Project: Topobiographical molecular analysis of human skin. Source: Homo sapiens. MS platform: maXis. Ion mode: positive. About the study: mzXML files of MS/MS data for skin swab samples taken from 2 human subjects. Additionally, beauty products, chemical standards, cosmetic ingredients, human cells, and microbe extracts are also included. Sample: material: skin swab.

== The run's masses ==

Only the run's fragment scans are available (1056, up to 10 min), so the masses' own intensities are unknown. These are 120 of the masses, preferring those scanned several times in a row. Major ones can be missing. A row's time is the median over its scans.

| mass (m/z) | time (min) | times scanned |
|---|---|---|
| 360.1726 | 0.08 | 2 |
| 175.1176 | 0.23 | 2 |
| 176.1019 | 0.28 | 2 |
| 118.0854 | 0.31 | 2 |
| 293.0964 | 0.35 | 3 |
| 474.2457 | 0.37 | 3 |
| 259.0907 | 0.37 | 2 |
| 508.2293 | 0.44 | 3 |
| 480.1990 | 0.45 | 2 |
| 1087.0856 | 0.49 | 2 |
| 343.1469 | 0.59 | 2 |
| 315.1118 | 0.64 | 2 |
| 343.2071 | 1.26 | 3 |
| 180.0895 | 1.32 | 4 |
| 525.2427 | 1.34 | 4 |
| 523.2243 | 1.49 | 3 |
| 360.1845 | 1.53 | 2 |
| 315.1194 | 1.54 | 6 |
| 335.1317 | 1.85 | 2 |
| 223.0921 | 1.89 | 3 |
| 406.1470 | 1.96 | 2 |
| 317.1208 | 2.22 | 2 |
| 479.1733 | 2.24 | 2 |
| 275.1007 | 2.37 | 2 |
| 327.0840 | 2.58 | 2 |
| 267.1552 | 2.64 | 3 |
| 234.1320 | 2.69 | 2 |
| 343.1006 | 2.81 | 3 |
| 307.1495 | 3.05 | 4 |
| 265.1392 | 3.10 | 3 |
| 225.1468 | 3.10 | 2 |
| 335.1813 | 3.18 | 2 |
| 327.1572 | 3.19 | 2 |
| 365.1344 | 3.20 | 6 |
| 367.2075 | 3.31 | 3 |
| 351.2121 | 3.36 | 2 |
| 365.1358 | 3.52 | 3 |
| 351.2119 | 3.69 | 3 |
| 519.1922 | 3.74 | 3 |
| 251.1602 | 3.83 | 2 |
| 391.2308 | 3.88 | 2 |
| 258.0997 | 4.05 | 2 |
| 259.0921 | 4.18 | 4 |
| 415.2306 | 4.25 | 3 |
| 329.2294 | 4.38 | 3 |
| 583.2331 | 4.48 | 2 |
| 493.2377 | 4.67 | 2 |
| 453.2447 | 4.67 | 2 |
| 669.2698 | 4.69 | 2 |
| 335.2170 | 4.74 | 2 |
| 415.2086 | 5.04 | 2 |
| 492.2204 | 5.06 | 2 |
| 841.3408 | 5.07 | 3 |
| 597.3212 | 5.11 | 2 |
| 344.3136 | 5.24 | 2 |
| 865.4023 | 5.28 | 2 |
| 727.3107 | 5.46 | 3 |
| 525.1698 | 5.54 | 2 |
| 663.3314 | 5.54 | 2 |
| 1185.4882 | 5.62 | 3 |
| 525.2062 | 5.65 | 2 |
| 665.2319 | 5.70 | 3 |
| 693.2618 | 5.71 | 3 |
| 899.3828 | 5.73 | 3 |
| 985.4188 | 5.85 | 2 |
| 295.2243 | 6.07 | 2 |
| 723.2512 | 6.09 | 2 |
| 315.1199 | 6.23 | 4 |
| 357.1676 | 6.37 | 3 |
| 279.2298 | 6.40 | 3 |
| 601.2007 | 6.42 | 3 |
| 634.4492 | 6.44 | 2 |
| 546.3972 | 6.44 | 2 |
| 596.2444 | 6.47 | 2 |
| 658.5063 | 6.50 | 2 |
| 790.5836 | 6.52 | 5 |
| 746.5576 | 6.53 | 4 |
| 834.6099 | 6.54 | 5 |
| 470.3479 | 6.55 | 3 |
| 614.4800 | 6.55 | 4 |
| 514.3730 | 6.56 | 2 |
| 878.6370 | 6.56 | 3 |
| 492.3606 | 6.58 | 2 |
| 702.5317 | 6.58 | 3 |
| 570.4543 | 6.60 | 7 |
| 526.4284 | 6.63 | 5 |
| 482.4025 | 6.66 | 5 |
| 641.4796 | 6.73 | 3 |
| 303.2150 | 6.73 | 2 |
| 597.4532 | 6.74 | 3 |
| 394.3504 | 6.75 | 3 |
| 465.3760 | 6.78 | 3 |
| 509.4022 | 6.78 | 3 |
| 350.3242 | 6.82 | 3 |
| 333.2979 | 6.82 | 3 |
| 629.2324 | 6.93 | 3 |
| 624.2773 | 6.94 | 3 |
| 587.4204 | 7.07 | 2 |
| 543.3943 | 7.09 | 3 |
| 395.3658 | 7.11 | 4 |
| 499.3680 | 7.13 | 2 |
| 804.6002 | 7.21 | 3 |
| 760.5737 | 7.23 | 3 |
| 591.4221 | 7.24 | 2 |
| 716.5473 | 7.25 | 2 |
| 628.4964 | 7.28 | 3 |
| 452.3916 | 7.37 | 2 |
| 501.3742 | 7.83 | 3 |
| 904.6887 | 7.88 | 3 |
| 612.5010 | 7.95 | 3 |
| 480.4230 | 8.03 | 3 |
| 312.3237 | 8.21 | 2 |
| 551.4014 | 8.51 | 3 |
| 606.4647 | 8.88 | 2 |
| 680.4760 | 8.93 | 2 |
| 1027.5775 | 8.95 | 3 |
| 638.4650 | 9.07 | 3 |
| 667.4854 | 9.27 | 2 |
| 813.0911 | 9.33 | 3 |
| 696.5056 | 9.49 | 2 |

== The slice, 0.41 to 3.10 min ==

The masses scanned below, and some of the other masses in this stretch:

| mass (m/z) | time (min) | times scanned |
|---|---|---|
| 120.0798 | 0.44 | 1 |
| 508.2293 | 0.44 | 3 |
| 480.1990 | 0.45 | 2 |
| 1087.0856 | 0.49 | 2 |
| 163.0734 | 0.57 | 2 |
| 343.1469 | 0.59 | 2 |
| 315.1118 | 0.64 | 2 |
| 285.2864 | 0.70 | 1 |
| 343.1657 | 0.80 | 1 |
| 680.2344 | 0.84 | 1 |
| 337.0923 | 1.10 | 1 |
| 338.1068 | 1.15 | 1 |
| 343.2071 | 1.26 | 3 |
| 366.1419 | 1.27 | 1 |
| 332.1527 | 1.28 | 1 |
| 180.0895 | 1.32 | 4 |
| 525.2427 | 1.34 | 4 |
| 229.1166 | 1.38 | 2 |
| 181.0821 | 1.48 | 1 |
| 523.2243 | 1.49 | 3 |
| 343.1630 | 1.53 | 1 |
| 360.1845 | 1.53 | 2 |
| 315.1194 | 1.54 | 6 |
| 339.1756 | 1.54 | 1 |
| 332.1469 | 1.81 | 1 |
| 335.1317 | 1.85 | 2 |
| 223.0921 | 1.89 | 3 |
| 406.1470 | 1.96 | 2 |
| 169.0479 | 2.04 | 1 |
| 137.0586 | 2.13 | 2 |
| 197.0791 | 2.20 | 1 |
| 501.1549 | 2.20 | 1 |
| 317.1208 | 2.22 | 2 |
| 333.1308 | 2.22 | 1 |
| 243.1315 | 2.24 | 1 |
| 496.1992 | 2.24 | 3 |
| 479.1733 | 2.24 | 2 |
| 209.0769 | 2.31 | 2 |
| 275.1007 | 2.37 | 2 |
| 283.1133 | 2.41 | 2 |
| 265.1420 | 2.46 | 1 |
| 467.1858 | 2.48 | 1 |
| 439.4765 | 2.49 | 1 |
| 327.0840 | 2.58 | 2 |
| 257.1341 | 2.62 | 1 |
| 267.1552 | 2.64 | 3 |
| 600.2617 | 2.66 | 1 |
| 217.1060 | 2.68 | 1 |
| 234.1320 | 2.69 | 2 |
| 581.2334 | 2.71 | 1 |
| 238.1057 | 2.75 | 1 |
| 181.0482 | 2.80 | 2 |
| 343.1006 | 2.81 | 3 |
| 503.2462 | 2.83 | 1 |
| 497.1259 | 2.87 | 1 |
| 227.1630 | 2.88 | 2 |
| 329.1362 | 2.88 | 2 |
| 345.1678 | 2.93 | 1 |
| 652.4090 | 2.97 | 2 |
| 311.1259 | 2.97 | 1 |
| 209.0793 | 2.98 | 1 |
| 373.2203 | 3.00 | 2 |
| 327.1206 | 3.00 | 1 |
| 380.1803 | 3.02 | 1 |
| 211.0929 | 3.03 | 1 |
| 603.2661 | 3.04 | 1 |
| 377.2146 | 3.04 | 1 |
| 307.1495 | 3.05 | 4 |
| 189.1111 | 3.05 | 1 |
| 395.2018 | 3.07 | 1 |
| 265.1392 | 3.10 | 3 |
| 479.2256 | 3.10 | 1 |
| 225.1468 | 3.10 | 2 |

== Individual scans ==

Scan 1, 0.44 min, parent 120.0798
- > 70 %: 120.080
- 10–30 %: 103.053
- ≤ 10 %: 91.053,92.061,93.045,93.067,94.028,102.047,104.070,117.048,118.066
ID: Ion formula C8H10N+; adduct and structure open. Confidence 0.91.
Annotated peaks: m/z 91.053 C7H7+ | m/z 103.053 C8H7+ | m/z 120.080 C8H10N+ (precursor)

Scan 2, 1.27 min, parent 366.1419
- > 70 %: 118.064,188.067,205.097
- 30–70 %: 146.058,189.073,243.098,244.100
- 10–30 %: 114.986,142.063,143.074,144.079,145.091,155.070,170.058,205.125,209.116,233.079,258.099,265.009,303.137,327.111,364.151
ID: Ion formula probably C20H20N3O4+. A better scan would help confirm this. Confidence 0.62.
Annotated peaks: m/z 118.064 C8H8N+ | m/z 142.063 C10H8N+ | m/z 144.079 C10H10N+ | m/z 146.058 C9H8NO+ | m/z 155.070 C8H11O3+ | m/z 170.058 C11H8NO+ | m/z 188.067 C6H10N3O4+ | m/z 205.097 C11H13N2O2+ | m/z 233.079 C13H13O4+ | m/z 243.098 C15H15O3+ | m/z 258.099 C17H12N3+
Ranked candidates for C20H19N3O4 [M+H]+: CC(=O)c1ccc(NC(=O)NC(Cc2c[nH]c3ccccc23)C(=O)O)cc1, p=0.25 | other, p=0.75

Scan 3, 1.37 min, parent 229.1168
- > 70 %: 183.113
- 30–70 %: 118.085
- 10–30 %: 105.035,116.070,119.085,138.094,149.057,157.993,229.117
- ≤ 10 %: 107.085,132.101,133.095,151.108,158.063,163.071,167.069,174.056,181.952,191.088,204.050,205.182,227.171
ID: C10H17N2O4+; most likely C10H16N2O4 as [M+H]+. No structure assigned. Confidence 0.82. Class: Carboxylic acids and derivatives. A better scan would help confirm this.
Annotated peaks: m/z 105.035 C7H5O+ | m/z 107.085 C8H11+ | m/z 116.070 C5H10NO2+ | m/z 118.085 C5H12NO2+ | m/z 132.101 C6H14NO2+ | m/z 133.095 C5H13N2O2+ | m/z 149.057 C9H9O2+ | m/z 163.071 C5H11N2O4+ | m/z 167.069 C9H11O3+ | m/z 183.113 C9H15N2O2+ | m/z 229.117 C10H17N2O4+ (precursor)
Ranked candidates for C10H16N2O4 [M+H]+: Pyroglutamylvaline, CC(C)C(NC(=O)C1CCC(=O)N1)C(=O)O, p=0.26 | 3-(3,6-dioxo-5-propan-2-ylpiperazin-2-yl)propanoic acid, CC(C)C1NC(=O)C(CCC(=O)O)NC1=O, p=0.09 | other, p=0.65

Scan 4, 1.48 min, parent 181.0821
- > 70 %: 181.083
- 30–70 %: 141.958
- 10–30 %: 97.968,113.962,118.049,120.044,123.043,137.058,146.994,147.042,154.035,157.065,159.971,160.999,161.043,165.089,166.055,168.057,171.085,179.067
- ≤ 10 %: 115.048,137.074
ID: Ion formula probably C8H14NaO3+. Another ion of the same compound would help confirm this. Some main peaks are unassigned, so the spectrum may be mixed.

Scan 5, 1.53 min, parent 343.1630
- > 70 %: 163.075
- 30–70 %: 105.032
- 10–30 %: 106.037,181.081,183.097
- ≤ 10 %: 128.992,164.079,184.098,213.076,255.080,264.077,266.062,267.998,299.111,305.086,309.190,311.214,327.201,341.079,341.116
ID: Ion formula probably C19H23N2O4+. A better scan would help confirm this. Confidence 0.68.
Annotated peaks: m/z 105.032 C7H5O+ | m/z 128.992 C3HN2O4+ | m/z 163.075 C10H11O2+

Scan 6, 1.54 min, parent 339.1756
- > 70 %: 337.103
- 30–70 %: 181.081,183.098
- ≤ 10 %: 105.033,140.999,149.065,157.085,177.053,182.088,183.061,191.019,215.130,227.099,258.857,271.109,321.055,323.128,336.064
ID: Ion formula probably C16H28NaO6+.

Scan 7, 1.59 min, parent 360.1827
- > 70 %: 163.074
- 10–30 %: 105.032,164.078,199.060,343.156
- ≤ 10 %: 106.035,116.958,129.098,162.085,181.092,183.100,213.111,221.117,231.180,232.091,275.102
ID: Ion formula probably C20H26NO5+. Confidence 0.83.
Annotated peaks: m/z 105.032 C7H5O+ | m/z 163.074 C10H11O2+ | m/z 183.100 C10H15O3+ | m/z 199.060 C9H11O5+ | m/z 213.111 C11H17O4+ | m/z 221.117 C13H17O3+ | m/z 275.102 C19H15O2+ | m/z 343.156 C20H23O5+

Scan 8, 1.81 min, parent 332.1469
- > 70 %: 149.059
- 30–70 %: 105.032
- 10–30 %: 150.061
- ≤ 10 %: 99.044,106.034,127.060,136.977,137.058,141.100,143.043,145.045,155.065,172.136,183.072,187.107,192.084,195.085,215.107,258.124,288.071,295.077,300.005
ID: [M+NH4]+ of C18H18O5, probably Diethylene glycol dibenzoate, O=C(OCCOCCOC(=O)c1ccccc1)c1ccccc1. Confidence 0.87. Class: Benzene and substituted derivatives. A better scan would help confirm this.
Annotated peaks: m/z 99.044 C5H7O2+ | m/z 105.032 C7H5O+ benzoyl | m/z 137.058 C8H9O2+ (*COC(=O)c1ccccc1) | m/z 149.059 C9H9O2+ (*CCOC(=O)c1ccccc1) | m/z 192.084 C7H14NO5+ | m/z 215.107 C14H15O2+
Ranked candidates for C18H18O5 [M+NH4]+: Diethylene glycol dibenzoate, O=C(OCCOCCOC(=O)c1ccccc1)c1ccccc1, p=0.87 | other, p=0.13

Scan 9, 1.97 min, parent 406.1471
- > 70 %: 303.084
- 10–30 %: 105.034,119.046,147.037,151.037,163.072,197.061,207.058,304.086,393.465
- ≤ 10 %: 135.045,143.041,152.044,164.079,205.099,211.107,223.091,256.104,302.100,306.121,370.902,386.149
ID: Ion formula probably C20H24NO8+. A better scan would help confirm this. Confidence 0.84.
Annotated peaks: m/z 105.034 C7H5O+ | m/z 151.037 C8H7O3+ | m/z 163.072 C10H11O2+ | m/z 197.061 C13H9O2+ | m/z 205.099 C16H13+ | m/z 256.104 C8H18NO8+ | m/z 302.100 C16H16NO5+ | m/z 303.084 C16H15O6+

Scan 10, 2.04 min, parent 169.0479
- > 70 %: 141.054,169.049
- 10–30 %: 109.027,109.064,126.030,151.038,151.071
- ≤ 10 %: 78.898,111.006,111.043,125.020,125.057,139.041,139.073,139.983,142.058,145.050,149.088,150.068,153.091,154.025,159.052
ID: Ion formula probably C8H9O4+. Confidence 0.86.
Annotated peaks: m/z 109.027 C6H5O2+ | m/z 111.006 C5H3O3+ | m/z 111.043 C6H7O2+ | m/z 125.057 C7H9O2+ | m/z 141.054 C7H9O3+ | m/z 151.038 C8H7O3+ | m/z 169.049 C8H9O4+ (precursor)

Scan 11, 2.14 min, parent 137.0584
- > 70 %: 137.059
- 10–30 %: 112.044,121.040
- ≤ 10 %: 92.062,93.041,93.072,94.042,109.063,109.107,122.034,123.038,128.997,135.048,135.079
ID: Ion formula probably C8H9O2+. A better scan would help confirm this.

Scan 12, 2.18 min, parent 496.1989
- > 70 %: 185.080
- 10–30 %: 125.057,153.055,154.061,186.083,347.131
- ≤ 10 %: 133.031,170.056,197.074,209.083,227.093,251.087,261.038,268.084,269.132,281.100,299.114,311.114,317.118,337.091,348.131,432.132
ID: C20H34NO13+; most likely C20H30O13 as [M+NH4]+. No structure assigned. Confidence 0.83.
Annotated peaks: m/z 125.057 C7H9O2+ | m/z 153.055 C8H9O3+ | m/z 185.080 C9H13O4+ | m/z 261.038 C13H9O6+ | m/z 317.118 C14H21O8+ | m/z 347.131 C15H23O9+ | m/z 348.131 C14H22NO9+

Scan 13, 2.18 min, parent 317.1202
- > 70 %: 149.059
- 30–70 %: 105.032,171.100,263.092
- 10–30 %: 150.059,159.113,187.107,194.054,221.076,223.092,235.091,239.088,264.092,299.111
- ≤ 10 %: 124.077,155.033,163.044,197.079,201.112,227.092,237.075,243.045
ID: C14H21O8+; most likely C14H20O8 as [M+H]+. No structure assigned. A better scan would help confirm this. Confidence 0.79.
Annotated peaks: m/z 105.032 C7H5O+ | m/z 149.059 C9H9O2+ | m/z 155.033 C7H7O4+ | m/z 171.100 C9H15O3+ | m/z 197.079 C10H13O4+ | m/z 201.112 C10H17O4+ | m/z 227.092 C11H15O5+ | m/z 237.075 C12H13O5+ | m/z 239.088 C12H15O5+ | m/z 263.092 C14H15O5+ | m/z 299.111 C14H19O7+

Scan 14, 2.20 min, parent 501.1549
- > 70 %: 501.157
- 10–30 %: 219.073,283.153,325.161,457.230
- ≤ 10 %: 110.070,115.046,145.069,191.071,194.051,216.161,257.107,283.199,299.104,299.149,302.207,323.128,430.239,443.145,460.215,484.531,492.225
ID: Comes out with scan 12, and together they fit one molecule, C20H30O13, as [M+NH4]+ there and [M+Na]+ here. That would make the ion C20H30NaO13+.

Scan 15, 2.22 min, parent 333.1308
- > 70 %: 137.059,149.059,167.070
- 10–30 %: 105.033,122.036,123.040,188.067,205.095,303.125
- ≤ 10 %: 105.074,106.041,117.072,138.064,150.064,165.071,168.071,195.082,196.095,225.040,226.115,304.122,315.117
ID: Ion formula probably C18H21O6+. Confidence 0.59.
Annotated peaks: m/z 105.033 C7H5O+ | m/z 137.059 C8H9O2+ | m/z 149.059 C9H9O2+ | m/z 167.070 C9H11O3+ | m/z 225.040 C10H9O6+

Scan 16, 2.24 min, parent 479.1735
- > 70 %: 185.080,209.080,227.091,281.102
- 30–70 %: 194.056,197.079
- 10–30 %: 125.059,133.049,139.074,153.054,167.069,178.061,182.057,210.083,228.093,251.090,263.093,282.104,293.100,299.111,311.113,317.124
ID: Appears at about the same time as scan 12, and the two masses fit one molecule, C20H30O13, as [M+NH4]+ there and [M+H]+ here. Likely Kelampayoside A, COc1cc(OC2OC(COC3OCC(O)(CO)C3O)C(O)C(O)C2O)cc(OC)c1OC or a close isomer (C20H30O13, [M+H]+). Confidence 0.88. Class: Organooxygen compounds.
Annotated peaks: m/z 125.059 C7H9O2+ | m/z 133.049 C5H9O4+ | m/z 139.074 C8H11O2+ | m/z 153.054 C8H9O3+ | m/z 167.069 C9H11O3+ | m/z 185.080 C9H13O4+ | m/z 197.079 C10H13O4+ | m/z 209.080 C11H13O4+ | m/z 227.091 C11H15O5+ | m/z 251.090 C13H15O5+ | m/z 263.093 C14H15O5+ | m/z 281.102 C14H17O6+ | m/z 299.111 C14H19O7+ | m/z 311.113 C15H19O7+ | m/z 317.124 C14H21O8+
Ranked candidates for C20H30O13 [M+H]+: Kelampayoside A, COc1cc(OC2OC(COC3OCC(O)(CO)C3O)C(O)C(O)C2O)cc(OC)c1OC, p=0.24 | COc1cc(OC2OC(COC3OCC(O)C(O)C3O)C(O)C(O)C2O)cc(OC)c1OC, p=0.03 | other, p=0.73

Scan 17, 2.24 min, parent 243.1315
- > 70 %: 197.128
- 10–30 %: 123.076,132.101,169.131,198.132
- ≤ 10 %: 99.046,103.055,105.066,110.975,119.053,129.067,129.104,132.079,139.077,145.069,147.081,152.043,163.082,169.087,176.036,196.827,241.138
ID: C11H19N2O4+; most likely C11H18N2O4 as [M+H]+. No structure assigned. A better scan would help confirm this. Confidence 0.71.
Annotated peaks: m/z 103.055 C8H7+ | m/z 105.066 C3H9N2O2+ | m/z 123.076 C3H11N2O3+ | m/z 129.067 C10H9+ | m/z 132.079 C9H10N+ | m/z 132.101 C6H14NO2+ | m/z 147.081 C10H11O+ | m/z 169.131 C9H17N2O+ | m/z 197.128 C10H17N2O2+
Ranked candidates for C11H18N2O4 [M+H]+: Pyroglutamylleucine, CC(C)CC(NC(=O)C1CCC(=O)N1)C(=O)O, p=0.31 | PyroglutamylIsoleucine, CCC(C)C(NC(=O)C1CCC(=O)N1)C(=O)O, p=0.21 | other, p=0.48

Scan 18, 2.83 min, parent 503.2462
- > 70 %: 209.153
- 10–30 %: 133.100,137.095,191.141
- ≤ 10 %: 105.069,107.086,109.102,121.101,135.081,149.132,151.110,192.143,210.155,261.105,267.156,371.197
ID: C24H39O11+; most likely C24H38O11 as [M+H]+. No structure assigned. Confidence 0.94.
Annotated peaks: m/z 105.069 C8H9+ | m/z 107.086 C8H11+ | m/z 109.102 C8H13+ | m/z 121.101 C9H13+ | m/z 133.100 C10H13+ | m/z 135.081 C9H11O+ | m/z 137.095 C9H13O+ | m/z 149.132 C11H17+ | m/z 151.110 C10H15O+ | m/z 191.141 C13H19O+ | m/z 209.153 C13H21O2+ | m/z 267.156 C15H23O4+
Ranked candidates for C24H38O11 [M+H]+: CC1=C(C=CC(C)OC2OC(COC3OCC(O)C(O)C3O)C(O)C(O)C2O)C(C)(C)CC(=O)C1, p=0.25 | CC1=CC(=O)CC(C)(C)C1C=CC(C)OC1OC(COC2OC(CO)C(O)C2O)C(O)C(O)C1O, p=0.07 | CC1=C(C=CC(C)OC2OC(CO)C(O)C(O)C2OC2OCC(O)(CO)C2O)C(C)(C)CC(=O)C1, p=0.05 | 3-Oxo-alpha-ionol 9-[apiosyl-(1->6)-glucoside], CC1=CC(=O)CC(C)(C)C1C=CC(C)OC1OC(COC2OCC(O)(CO)C2O)C(O)C(O)C1O, p=0.03 | other, p=0.60

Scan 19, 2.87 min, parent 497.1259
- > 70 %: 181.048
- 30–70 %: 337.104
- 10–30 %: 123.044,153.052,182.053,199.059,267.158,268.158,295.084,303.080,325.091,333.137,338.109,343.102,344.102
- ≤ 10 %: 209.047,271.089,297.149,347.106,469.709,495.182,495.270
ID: C22H25O13+; most likely C22H24O13 as [M+H]+. No structure assigned. A better scan would help confirm this. Confidence 0.71.
Annotated peaks: m/z 123.044 C7H7O2+ | m/z 153.052 C8H9O3+ | m/z 181.048 C9H9O4+ | m/z 199.059 C9H11O5+ | m/z 297.149 C19H21O3+ | m/z 325.091 C15H17O8+ | m/z 337.104 C20H17O5+ | m/z 343.102 C15H19O9+
Ranked candidates for C22H24O13 [M+H]+: COc1cc(C(=O)OCC2OC(Oc3ccc(O)c(C(=O)O)c3)C(O)C(O)C2O)cc(OC)c1O, p=0.06 | COc1cc(C(=O)OCC2OC(Oc3cc(C(=O)O)ccc3O)C(O)C(O)C2O)cc(OC)c1O, p=0.04 | other, p=0.90

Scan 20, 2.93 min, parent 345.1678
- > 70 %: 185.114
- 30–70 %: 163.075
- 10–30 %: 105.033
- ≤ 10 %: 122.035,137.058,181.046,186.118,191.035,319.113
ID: Ion formula probably C20H25O5+. A better scan would help confirm this. Some main peaks are unassigned, so the spectrum may be mixed.

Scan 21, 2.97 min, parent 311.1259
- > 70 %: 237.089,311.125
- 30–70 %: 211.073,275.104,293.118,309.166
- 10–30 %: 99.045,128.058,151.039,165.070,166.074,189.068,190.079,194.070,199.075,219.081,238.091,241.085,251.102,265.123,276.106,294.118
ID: C19H19O4+; most likely C19H18O4 as [M+H]+. No structure assigned. A better scan would help confirm this. Confidence 0.77.
Annotated peaks: m/z 151.039 C8H7O3+ | m/z 165.070 C13H9+ | m/z 189.068 C15H9+ | m/z 199.075 C13H11O2+ | m/z 211.073 C14H11O2+ | m/z 219.081 C16H11O+ | m/z 237.089 C16H13O2+ | m/z 241.085 C15H13O3+ | m/z 265.123 C18H17O2+ | m/z 275.104 C19H15O2+ | m/z 293.118 C19H17O3+ | m/z 311.125 C19H19O4+ (precursor)
Ranked candidates for C19H18O4 [M+H]+: O=C1CCc2ccc(O)c(c2)-c2cc(ccc2O)CCC2OC12, p=0.08 | O=C1C=CC(O)Cc2ccc(O)c(c2)-c2cc(ccc2O)CC1, p=0.04 | O=C1Cc2ccc(O)c(c2)-c2cc(ccc2O)CCCC2OC12, p=0.04 | O=C1C=CCCc2ccc(O)c(c2)-c2cc(ccc2O)CC1O, p=0.03 | other, p=0.81

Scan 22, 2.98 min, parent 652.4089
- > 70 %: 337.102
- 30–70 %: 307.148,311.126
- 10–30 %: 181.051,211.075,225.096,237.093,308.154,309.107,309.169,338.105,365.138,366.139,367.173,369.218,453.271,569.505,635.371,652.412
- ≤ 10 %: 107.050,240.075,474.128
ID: Ion formula probably C28H62NO15+. A better scan would help confirm this.

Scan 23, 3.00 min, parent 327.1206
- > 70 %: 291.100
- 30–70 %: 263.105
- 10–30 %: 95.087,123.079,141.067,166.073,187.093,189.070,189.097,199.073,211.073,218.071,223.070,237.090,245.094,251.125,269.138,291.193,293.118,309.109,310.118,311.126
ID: Ion formula probably C19H19O5+. Confidence 0.57.
Annotated peaks: m/z 123.079 C8H11O+ | m/z 189.070 C15H9+ | m/z 199.073 C13H11O2+ | m/z 211.073 C14H11O2+ | m/z 237.090 C16H13O2+ | m/z 245.094 C18H13O+ | m/z 263.105 C18H15O2+ | m/z 291.100 C19H15O3+ | m/z 309.109 C19H17O4+

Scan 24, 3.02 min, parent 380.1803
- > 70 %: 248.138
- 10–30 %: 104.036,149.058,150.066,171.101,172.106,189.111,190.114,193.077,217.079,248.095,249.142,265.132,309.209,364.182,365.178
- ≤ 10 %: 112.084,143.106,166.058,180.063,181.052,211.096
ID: C18H26N3O6+; most likely C18H25N3O6 as [M+H]+. No structure assigned. A better scan would help confirm this. Confidence 0.73.
Annotated peaks: m/z 143.106 C8H15O2+ | m/z 149.058 C9H9O2+ | m/z 150.066 C7H8N3O+ | m/z 171.101 C9H15O3+ | m/z 172.106 C7H14N3O2+ | m/z 180.063 C9H10NO3+ | m/z 189.111 C9H17O4+ | m/z 193.077 C13H9N2+ | m/z 211.096 C11H15O4+ | m/z 217.079 C8H13N2O5+ | m/z 248.138 C13H18N3O2+ | m/z 265.132 C17H17N2O+
Ranked candidates for C18H25N3O6 [M+H]+: CCCCCC(=O)Cc1cnc2ccn(C3OC(CO)C(O)C3O)c(=O)n12, p=0.33 | other, p=0.67

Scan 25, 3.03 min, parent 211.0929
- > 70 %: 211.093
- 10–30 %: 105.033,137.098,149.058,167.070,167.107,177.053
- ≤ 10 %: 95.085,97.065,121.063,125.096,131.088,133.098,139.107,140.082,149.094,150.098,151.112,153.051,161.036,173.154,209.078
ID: Ion formula C9H16NaO4+; adduct and structure open. Another ion of the same compound would help confirm this.

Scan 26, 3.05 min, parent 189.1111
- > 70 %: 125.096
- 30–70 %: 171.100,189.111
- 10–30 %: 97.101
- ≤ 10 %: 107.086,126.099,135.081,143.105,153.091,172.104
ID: C9H17O4+; most likely C9H16O4 as [M+H]+. No structure assigned. Confidence 0.73.
Annotated peaks: m/z 97.101 C7H13+ | m/z 107.086 C8H11+ | m/z 125.096 C8H13O+ | m/z 135.081 C9H11O+ | m/z 143.105 C8H15O2+ | m/z 153.091 C9H13O2+ | m/z 171.100 C9H15O3+ | m/z 189.111 C9H17O4+ (precursor)

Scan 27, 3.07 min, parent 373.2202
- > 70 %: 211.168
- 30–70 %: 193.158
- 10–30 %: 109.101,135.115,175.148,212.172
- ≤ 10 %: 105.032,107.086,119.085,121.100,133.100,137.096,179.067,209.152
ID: [M+H]+ of C19H32O7; a weak lead is CC1=C(CCC(C)OC2OC(CO)C(O)C(O)C2O)C(C)(C)CC(=O)C1 or something close to it. Confidence 0.55.
Annotated peaks: m/z 105.032 C7H5O+ | m/z 107.086 C8H11+ | m/z 109.101 C8H13+ | m/z 119.085 C9H11+ | m/z 121.100 C9H13+ | m/z 133.100 C10H13+ | m/z 135.115 C10H15+ | m/z 137.096 C9H13O+ | m/z 175.148 C13H19+ | m/z 179.067 C10H11O3+ | m/z 193.158 C13H21O+ | m/z 209.152 C13H21O2+ | m/z 211.168 C13H23O2+

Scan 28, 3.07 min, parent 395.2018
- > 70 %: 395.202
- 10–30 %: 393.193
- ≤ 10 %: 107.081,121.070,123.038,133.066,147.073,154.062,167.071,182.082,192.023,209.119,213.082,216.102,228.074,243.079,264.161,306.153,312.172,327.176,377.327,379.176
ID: Appears at about the same time as scan 27, and the two masses fit one molecule, C19H32O7, as [M+H]+ there and [M+Na]+ here. So this ion is probably C19H32NaO7+.

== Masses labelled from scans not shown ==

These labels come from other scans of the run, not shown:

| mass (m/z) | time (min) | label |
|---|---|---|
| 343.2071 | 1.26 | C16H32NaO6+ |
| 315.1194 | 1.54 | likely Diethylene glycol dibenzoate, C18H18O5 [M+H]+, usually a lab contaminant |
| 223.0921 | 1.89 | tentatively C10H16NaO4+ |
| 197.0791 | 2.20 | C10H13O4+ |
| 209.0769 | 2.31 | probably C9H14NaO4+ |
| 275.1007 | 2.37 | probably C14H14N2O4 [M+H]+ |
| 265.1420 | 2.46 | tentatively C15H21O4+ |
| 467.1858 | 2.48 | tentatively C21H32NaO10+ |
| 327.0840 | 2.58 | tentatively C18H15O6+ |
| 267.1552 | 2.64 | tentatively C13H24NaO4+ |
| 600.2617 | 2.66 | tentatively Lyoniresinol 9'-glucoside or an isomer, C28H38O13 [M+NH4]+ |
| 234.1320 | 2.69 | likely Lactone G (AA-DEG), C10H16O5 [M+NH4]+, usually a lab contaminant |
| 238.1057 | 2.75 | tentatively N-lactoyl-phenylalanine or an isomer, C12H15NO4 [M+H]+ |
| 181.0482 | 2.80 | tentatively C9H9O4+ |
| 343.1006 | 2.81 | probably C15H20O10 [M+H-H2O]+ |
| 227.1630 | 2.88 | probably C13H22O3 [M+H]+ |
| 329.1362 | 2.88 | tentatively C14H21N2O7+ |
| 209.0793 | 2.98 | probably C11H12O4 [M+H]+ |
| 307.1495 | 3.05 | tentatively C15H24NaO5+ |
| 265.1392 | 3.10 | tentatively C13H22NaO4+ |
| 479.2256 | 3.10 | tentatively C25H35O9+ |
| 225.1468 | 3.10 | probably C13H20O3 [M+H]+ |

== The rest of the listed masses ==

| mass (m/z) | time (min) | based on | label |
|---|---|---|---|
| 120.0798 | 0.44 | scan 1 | C8H10N+ |
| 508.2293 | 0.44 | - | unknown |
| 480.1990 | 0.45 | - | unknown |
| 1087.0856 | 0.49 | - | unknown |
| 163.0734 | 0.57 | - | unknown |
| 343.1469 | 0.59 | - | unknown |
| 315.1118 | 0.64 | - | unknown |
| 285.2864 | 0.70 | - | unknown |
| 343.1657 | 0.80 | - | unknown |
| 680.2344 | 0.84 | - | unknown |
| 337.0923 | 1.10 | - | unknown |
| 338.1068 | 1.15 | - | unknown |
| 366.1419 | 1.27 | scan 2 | tentatively C20H20N3O4+ |
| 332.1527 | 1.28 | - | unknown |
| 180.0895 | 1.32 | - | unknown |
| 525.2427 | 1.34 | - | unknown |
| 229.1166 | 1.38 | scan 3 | probably C10H16N2O4 [M+H]+ |
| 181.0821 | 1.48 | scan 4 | tentatively C8H14NaO3+ (the spectrum may be mixed) |
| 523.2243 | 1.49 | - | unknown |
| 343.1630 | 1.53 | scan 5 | tentatively C19H23N2O4+ |
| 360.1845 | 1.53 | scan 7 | tentatively C20H26NO5+ |
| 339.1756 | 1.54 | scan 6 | tentatively C16H28NaO6+ |
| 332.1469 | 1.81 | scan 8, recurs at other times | likely Diethylene glycol dibenzoate, C18H18O5 [M+NH4]+, usually a lab contaminant (perhaps background, or a peak's tail) |
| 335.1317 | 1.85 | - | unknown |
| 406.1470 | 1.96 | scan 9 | tentatively C20H24NO8+ |
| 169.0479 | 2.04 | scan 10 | tentatively C8H9O4+ |
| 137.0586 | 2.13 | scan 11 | tentatively C8H9O2+ |
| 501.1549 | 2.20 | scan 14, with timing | probably [M+Na]+ of the molecule that gives 479.1733 (likely Kelampayoside A or an isomer) |
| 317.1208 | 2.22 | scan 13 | probably C14H20O8 [M+H]+ |
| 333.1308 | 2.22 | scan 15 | tentatively C18H21O6+ |
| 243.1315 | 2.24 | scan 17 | probably C11H18N2O4 [M+H]+ |
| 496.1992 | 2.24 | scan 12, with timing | probably [M+NH4]+ of the molecule that gives 479.1733 (likely Kelampayoside A or an isomer) |
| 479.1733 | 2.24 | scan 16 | likely Kelampayoside A or an isomer, C20H30O13 [M+H]+ |
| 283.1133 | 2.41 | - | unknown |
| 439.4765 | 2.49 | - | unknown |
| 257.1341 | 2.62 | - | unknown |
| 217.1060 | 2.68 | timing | probably [M+H]+ of the molecule that gives 234.1320 (likely Lactone G (AA-DEG)), usually a lab contaminant |
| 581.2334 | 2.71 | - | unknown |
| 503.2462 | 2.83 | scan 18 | probably C24H38O11 [M+H]+ |
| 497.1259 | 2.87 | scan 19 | probably C22H24O13 [M+H]+ |
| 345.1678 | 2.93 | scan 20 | tentatively C20H25O5+ (the spectrum may be mixed) |
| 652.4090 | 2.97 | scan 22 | tentatively C28H62NO15+ |
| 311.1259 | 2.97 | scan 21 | probably C19H18O4 [M+H]+ |
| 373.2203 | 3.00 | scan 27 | tentatively CC1=C(CCC(C)OC2OC(CO)C(O)C(O)C2O)C(C)(C)CC(=O)C1 or an isomer, C19H32O7 [M+H]+ |
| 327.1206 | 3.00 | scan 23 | tentatively C19H19O5+ |
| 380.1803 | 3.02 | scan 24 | probably C18H25N3O6 [M+H]+ |
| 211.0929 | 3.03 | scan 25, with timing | probably [M+Na]+ of the molecule that gives 189.1111 (C9H16O4) |
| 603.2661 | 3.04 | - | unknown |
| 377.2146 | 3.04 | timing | probably [2M+H]+ of the molecule that gives 189.1111 (C9H16O4) |
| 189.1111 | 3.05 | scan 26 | probably C9H16O4 [M+H]+ |
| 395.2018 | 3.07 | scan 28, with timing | probably [M+Na]+ of the molecule that gives 373.2203 (C19H32O7) |

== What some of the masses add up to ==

- At 2.24 min, 3 masses probably come from one molecule, likely Kelampayoside A or an isomer (C20H30O13): 479.1733 [M+H]+, 501.1549 [M+Na]+ and 496.1992 [M+NH4]+.
- At 2.69 min, 2 masses probably come from one molecule, likely Lactone G (AA-DEG) (C10H16O5), usually a lab contaminant: 234.1320 [M+NH4]+ and 217.1060 [M+H]+.
- At 3.00 min, 2 masses probably come from one molecule, tentatively CC1=C(CCC(C)OC2OC(CO)C(O)C(O)C2O)C(C)(C)CC(=O)C1 or an isomer (C19H32O7): 373.2203 [M+H]+ and 395.2018 [M+Na]+.
- At 3.05 min, 3 masses probably come from one molecule, C9H16O4: 189.1111 [M+H]+, 211.0929 [M+Na]+ and 377.2146 [2M+H]+.